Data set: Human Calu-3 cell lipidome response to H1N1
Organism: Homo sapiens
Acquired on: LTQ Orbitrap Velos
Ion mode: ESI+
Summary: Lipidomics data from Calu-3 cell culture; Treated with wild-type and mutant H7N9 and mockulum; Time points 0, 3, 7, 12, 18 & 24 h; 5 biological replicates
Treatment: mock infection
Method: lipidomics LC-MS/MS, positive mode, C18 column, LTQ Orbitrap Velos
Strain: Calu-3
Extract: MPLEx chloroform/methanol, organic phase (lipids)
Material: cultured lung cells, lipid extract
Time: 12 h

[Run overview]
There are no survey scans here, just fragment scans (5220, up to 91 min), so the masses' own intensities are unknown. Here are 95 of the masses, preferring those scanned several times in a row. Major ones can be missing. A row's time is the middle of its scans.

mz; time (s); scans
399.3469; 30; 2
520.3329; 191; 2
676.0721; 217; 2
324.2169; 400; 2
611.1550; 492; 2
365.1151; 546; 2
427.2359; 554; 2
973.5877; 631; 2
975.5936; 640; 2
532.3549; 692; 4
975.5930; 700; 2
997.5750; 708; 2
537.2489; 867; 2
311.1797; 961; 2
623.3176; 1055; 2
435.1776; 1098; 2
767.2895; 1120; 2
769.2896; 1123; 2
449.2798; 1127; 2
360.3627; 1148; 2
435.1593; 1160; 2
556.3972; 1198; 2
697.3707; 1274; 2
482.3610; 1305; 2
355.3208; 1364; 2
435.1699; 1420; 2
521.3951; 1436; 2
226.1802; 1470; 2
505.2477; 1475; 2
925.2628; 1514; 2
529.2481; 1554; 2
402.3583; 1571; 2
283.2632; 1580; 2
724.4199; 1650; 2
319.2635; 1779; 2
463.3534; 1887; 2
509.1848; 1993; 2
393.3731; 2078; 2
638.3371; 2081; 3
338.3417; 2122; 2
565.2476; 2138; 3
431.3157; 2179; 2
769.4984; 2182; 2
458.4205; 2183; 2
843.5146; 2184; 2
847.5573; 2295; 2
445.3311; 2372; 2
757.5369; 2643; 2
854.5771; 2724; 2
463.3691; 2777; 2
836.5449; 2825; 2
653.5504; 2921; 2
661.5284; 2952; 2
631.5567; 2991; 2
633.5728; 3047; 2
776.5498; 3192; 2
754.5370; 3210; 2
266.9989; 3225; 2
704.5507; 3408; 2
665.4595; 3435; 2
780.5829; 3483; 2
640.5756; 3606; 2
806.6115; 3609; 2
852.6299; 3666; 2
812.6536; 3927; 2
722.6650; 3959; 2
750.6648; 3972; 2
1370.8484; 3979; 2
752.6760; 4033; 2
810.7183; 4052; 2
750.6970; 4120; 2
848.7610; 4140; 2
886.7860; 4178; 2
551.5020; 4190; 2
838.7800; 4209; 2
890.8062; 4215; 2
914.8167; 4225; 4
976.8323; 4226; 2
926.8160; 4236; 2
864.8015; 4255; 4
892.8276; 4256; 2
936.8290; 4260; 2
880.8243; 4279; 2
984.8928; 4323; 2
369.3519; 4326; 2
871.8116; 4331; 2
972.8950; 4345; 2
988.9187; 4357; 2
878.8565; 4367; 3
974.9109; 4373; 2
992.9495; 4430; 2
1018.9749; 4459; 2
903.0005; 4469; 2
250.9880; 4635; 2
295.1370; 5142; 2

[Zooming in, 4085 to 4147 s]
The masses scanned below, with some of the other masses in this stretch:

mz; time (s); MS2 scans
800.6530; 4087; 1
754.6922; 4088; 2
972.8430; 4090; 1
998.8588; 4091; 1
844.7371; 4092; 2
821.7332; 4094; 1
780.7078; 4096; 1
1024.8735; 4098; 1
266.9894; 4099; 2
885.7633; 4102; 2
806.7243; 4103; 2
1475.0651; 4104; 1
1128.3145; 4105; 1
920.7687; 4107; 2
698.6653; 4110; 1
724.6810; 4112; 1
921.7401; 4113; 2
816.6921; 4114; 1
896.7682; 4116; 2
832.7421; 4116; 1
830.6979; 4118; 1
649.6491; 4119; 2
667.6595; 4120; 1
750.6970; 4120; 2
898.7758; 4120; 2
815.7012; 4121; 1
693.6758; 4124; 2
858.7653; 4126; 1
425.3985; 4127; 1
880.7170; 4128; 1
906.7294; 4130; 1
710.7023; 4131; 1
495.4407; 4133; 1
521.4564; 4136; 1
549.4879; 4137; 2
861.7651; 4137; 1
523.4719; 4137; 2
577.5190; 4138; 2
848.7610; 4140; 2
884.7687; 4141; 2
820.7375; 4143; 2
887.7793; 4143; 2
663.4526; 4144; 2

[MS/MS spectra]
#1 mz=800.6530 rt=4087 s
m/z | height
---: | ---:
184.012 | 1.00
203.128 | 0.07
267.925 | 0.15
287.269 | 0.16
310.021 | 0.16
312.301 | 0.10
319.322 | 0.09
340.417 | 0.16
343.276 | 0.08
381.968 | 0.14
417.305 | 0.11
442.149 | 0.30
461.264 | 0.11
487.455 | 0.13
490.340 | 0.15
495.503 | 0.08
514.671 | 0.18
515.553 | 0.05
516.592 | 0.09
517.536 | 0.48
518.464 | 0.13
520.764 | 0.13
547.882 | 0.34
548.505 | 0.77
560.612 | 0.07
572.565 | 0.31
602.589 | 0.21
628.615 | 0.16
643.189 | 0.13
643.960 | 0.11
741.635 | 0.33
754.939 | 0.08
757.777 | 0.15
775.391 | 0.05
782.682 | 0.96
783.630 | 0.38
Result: Best ion formula, uncertain: C46H91NO7P+. This scan alone may not settle the call.

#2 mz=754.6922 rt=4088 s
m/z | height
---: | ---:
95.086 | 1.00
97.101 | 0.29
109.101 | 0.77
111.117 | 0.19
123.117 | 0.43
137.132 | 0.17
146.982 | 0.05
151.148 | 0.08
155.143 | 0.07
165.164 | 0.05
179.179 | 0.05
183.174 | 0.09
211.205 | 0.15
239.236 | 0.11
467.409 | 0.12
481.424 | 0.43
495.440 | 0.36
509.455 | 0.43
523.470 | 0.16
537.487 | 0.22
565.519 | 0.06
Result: Level 3: TG 43:0 | C46H88O6 | [M+NH4]+.
Fragment ions: 95.086 C7H11+ | 97.101 C7H13+ | 109.101 C8H13+ | 111.117 C8H15+ | 123.117 C9H15+ | 137.132 C10H17+ | 151.148 C11H19+ | 155.143 C10H19O+ | 165.164 C12H21+ | 179.179 C13H23+ | 183.174 C12H23O+ | 211.205 C14H27O+ | 239.236 C16H31O+ | 467.409 C29H55O4+ | 481.424 C30H57O4+ | 495.440 C31H59O4+ | 509.455 C32H61O4+ | 523.470 C33H63O4+ | 537.487 C34H65O4+ | 565.519 C36H69O4+

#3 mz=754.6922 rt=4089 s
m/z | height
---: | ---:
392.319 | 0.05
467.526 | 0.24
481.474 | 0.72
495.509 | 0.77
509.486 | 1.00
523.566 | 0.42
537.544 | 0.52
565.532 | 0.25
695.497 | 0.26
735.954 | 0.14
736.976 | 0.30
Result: Best ion formula, uncertain: C46H92NO6+.

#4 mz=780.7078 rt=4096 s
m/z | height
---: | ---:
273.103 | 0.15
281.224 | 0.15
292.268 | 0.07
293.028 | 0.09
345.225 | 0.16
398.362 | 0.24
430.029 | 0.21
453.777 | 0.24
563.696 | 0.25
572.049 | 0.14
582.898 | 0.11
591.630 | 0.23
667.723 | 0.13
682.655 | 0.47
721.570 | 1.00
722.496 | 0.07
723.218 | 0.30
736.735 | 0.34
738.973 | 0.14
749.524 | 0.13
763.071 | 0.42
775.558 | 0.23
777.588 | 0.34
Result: Best ion formula, uncertain: C48H94NO6+. This scan alone may not settle the call.

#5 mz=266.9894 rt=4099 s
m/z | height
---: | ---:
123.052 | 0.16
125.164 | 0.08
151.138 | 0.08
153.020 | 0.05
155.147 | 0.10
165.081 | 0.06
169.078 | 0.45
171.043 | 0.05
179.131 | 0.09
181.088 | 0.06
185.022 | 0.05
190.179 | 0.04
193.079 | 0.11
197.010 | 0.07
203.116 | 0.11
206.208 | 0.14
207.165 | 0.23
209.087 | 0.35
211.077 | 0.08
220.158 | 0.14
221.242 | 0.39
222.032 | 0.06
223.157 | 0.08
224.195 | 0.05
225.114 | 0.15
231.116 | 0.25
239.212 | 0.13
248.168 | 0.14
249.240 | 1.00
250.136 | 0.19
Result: Reads as inorganic or metal-containing ion. This scan alone may not settle the call.

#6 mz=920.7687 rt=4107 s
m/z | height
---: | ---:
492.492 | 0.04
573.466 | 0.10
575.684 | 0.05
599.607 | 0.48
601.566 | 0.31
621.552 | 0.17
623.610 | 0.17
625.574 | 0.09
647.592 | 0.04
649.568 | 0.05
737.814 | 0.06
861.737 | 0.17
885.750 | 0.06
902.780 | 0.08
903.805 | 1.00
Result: Best ion formula, uncertain: C59H102NO6+.

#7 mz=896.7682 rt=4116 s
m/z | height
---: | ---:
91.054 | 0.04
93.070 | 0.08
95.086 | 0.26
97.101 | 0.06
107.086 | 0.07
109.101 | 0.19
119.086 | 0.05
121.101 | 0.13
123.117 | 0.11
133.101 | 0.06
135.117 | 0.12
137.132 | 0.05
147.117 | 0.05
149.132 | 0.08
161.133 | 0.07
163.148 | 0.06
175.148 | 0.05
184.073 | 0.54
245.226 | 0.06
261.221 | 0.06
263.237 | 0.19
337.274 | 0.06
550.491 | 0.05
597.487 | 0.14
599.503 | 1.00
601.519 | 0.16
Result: triacylglycerol; TG 54:6; C57H98O6; [M+NH4]+.
Fragment ions: 91.054 C7H7+ | 93.070 C7H9+ | 95.086 C7H11+ | 97.101 C7H13+ | 107.086 C8H11+ | 109.101 C8H13+ | 119.086 C9H11+ | 121.101 C9H13+ | 123.117 C9H15+ | 133.101 C10H13+ | 135.117 C10H15+ | 137.132 C10H17+ | 147.117 C11H15+ | 149.132 C11H17+ | 161.133 C12H17+ | 163.148 C12H19+ | 175.148 C13H19+ | 245.226 C18H29+ | 261.221 C18H29O+ | 263.237 C18H31O+ | 337.274 C21H37O3+ | 597.487 C39H65O4+ | 599.503 C39H67O4+ | 601.519 C39H69O4+

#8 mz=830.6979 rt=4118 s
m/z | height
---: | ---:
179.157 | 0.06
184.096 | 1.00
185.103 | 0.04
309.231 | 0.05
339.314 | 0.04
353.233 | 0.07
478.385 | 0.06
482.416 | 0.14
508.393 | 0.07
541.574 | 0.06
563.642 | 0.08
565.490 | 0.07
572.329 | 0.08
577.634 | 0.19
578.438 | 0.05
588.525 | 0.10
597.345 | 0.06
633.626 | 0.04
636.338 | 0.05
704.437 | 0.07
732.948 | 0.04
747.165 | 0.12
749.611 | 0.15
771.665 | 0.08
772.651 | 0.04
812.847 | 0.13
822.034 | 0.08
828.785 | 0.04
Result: Best ion formula, uncertain: C48H97NO7P+. This scan alone may not settle the call.

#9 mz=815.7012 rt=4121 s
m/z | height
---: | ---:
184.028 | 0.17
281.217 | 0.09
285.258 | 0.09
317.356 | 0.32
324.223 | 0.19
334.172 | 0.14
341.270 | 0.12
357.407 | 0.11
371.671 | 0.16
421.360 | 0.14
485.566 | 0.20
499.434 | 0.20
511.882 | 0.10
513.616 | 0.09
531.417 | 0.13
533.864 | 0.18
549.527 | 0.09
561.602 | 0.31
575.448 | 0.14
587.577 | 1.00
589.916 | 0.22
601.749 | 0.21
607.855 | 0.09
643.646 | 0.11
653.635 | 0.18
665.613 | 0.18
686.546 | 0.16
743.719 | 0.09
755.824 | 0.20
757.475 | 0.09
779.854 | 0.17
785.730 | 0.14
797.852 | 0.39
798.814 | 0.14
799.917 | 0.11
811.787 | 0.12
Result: A weak lead: SM 42:1;O2, C47H96N2O6P, [M]+.

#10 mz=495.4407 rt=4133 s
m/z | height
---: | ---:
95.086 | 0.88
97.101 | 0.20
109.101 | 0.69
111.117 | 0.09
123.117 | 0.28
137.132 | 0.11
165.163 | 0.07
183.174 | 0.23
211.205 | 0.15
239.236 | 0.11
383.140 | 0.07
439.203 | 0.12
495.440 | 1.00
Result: Best ion formula, uncertain: C31H59O4+.
Fragment ions: 95.086 C7H11+ | 97.101 C7H13+ | 109.101 C8H13+ | 111.117 C8H15+ | 123.117 C9H15+ | 137.132 C10H17+ | 165.163 C12H21+ | 183.174 C12H23O+ | 211.205 C14H27O+ | 239.236 C16H31O+ | 495.440 C31H59O4+ precursor

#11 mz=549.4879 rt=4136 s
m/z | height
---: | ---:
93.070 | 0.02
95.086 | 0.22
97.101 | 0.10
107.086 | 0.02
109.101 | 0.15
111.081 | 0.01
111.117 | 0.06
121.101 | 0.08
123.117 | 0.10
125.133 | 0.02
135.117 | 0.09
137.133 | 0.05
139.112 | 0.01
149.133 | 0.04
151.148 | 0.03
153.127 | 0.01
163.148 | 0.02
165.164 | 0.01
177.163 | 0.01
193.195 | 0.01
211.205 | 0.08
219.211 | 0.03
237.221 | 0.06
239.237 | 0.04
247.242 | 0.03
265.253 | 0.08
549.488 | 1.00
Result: Composition C35H65O4+; not identified further.
Fragment ions: 93.070 C7H9+ | 95.086 C7H11+ | 97.101 C7H13+ | 107.086 C8H11+ | 109.101 C8H13+ | 111.081 C7H11O+ | 111.117 C8H15+ | 121.101 C9H13+ | 123.117 C9H15+ | 125.133 C9H17+ | 135.117 C10H15+ | 137.133 C10H17+ | 139.112 C9H15O+ | 149.133 C11H17+ | 151.148 C11H19+ | 153.127 C10H17O+ | 163.148 C12H19+ | 165.164 C12H21+ | 177.163 C13H21+ | 193.195 C14H25+ | 211.205 C14H27O+ | 219.211 C16H27+ | 237.221 C16H29O+ | 239.237 C16H31O+ | 247.242 C18H31+ | 265.253 C18H33O+ | 549.488 C35H65O4+ precursor

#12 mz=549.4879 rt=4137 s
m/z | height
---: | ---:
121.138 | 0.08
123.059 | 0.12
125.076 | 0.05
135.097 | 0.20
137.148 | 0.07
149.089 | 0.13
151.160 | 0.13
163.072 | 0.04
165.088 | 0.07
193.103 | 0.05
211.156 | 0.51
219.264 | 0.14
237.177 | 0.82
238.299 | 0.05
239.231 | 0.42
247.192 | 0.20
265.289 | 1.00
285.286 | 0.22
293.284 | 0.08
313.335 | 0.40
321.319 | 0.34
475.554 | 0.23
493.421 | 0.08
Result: Composition C35H65O4+; not identified further. This scan alone may not settle the call.

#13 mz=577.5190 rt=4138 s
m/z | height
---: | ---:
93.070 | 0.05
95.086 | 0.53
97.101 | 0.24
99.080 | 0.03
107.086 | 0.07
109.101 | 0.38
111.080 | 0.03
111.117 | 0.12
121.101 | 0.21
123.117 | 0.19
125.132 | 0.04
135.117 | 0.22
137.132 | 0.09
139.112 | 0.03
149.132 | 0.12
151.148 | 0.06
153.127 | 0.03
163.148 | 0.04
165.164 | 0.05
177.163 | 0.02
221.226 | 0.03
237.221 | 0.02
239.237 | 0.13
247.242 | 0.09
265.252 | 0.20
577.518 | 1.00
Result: Composition C37H69O4+; not identified further. Likely class: Glycerolipids.
Fragment ions: 93.070 C7H9+ | 95.086 C7H11+ | 97.101 C7H13+ | 99.080 C6H11O+ | 107.086 C8H11+ | 109.101 C8H13+ | 111.080 C7H11O+ | 111.117 C8H15+ | 121.101 C9H13+ | 123.117 C9H15+ | 125.132 C9H17+ | 135.117 C10H15+ | 137.132 C10H17+ | 139.112 C9H15O+ | 149.132 C11H17+ | 151.148 C11H19+ | 153.127 C10H17O+ | 163.148 C12H19+ | 165.164 C12H21+ | 177.163 C13H21+ | 221.226 C16H29+ | 237.221 C16H29O+ | 239.237 C16H31O+ | 247.242 C18H31+ | 265.252 C18H33O+ | 577.518 C37H69O4+ precursor

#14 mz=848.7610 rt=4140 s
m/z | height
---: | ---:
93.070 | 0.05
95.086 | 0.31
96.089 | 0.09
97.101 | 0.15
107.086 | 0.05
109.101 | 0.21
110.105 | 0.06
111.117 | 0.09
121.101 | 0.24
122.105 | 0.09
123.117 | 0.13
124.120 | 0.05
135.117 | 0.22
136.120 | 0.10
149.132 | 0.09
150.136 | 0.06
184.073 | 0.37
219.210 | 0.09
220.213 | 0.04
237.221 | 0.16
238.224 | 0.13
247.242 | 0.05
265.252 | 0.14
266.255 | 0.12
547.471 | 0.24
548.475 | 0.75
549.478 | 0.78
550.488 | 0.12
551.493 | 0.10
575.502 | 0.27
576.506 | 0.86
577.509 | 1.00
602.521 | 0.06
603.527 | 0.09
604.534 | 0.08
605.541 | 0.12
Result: By mass alone: 149.132 C11H17+, 135.117 C10H15+, 123.117 C9H15+, 121.101 C9H13+, 111.117 C8H15+, 109.101 C8H13+, 107.086 C8H11+, 97.101 C7H13+, 95.086 C7H11+, 93.070 C7H9+.

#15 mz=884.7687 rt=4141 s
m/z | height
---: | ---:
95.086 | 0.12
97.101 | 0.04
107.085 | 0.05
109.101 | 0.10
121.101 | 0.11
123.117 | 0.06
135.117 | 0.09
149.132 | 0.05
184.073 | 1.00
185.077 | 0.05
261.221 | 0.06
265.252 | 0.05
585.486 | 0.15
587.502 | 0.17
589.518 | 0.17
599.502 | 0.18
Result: By mass alone: 135.117 C10H15+, 123.117 C9H15+, 121.101 C9H13+, 109.101 C8H13+, 95.086 C7H11+.

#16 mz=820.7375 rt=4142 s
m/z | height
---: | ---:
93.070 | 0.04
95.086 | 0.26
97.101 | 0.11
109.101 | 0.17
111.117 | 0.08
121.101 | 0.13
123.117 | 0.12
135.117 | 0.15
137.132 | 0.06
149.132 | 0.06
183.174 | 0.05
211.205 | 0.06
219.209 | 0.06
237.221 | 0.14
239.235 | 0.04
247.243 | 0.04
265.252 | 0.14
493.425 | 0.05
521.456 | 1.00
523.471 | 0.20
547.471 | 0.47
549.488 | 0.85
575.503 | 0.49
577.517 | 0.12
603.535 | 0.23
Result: triacylglycerol; TG 48:2; C51H94O6; [M+NH4]+. Only the total of carbons and double bonds is known.
Fragment ions: 93.070 C7H9+ | 95.086 C7H11+ | 97.101 C7H13+ | 109.101 C8H13+ | 111.117 C8H15+ | 121.101 C9H13+ | 123.117 C9H15+ | 135.117 C10H15+ | 137.132 C10H17+ | 149.132 C11H17+ | 183.174 C12H23O+ | 211.205 C14H27O+ | 237.221 C16H29O+ | 247.243 C18H31+ | 265.252 C18H33O+ | 493.425 C31H57O4+ | 521.456 C33H61O4+ | 523.471 C33H63O4+ | 547.471 C35H63O4+ | 549.488 C35H65O4+ | 575.503 C37H67O4+ | 577.517 C37H69O4+ | 603.535 C39H71O4+

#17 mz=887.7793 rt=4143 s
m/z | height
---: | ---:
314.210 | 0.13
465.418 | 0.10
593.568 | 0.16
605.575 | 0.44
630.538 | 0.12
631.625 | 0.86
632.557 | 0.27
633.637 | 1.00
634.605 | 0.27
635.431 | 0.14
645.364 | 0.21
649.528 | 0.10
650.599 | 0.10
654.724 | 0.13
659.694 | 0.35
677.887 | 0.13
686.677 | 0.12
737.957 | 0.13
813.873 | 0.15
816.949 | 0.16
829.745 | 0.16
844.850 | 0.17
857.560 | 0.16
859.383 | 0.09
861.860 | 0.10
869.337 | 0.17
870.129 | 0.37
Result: Best ion formula, uncertain: C55H103N2O6+. Another ion of the same compound would help confirm this.

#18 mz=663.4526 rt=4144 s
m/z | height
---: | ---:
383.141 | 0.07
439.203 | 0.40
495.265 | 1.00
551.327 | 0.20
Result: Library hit: Tris(2,4-di-tert-butylphenyl)phosphate; C42H63O4P; [M+H]+; CC(C)(C)c1ccc(OP(=O)(Oc2ccc(C(C)(C)C)cc2C(C)(C)C)Oc2ccc(C(C)(C)C)cc2C(C)(C)C)c(C(C)(C)C)c1.
Fragment ions: 383.141 C22H24O4P+ | 439.203 C26H32O4P+ | 495.265 C30H40O4P+ | 551.327 C34H48O4P+

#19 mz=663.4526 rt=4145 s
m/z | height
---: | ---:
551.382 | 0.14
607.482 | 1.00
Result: Composition C42H64O4P+; not identified further. This scan alone may not settle the call. Some main peaks are unassigned, so the spectrum may be mixed.

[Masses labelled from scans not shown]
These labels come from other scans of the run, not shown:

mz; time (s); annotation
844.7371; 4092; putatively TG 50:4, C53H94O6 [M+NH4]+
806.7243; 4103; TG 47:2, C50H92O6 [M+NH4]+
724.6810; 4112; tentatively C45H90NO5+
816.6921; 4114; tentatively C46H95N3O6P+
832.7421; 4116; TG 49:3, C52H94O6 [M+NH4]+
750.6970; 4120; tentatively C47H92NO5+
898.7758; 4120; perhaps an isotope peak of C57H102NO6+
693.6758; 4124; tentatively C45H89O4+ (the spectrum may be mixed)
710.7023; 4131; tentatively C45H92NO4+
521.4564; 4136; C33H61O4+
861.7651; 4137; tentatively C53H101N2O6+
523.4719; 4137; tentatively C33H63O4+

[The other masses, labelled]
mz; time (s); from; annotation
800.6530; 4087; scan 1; tentatively C46H91NO7P+
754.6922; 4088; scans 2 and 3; TG 43:0, C46H88O6 [M+NH4]+
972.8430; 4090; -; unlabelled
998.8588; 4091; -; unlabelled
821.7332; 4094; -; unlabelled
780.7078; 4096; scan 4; tentatively C48H94NO6+
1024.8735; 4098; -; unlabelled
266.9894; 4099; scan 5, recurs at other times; probably an inorganic or metal-containing ion (perhaps background, or a peak's tail)
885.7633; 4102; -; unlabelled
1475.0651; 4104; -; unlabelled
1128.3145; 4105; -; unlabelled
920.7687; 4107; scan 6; tentatively C59H102NO6+
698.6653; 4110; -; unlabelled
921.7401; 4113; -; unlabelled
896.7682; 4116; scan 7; TG 54:6, C57H98O6 [M+NH4]+
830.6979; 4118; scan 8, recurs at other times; tentatively C48H97NO7P+ (perhaps background, or a peak's tail)
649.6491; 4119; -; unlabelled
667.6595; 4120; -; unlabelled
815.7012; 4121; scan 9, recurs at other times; tentatively SM 42:1;O2, C47H96N2O6P [M]+ (perhaps background, or a peak's tail)
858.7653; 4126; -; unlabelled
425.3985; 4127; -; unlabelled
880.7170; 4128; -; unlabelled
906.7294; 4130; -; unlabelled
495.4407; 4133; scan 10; tentatively C31H59O4+
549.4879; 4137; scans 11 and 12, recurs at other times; C35H65O4+ (perhaps background, or a peak's tail)
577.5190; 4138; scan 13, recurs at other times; C37H69O4+ (perhaps background, or a peak's tail)
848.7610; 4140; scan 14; unlabelled
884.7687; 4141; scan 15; unlabelled
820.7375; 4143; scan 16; TG 48:2, C51H94O6 [M+NH4]+
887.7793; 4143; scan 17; tentatively C55H103N2O6+
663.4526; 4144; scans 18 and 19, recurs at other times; putatively Tris(2,4-di-tert-butylphenyl)phosphate, C42H63O4P [M+H]+, usually a lab contaminant (perhaps background, or a peak's tail)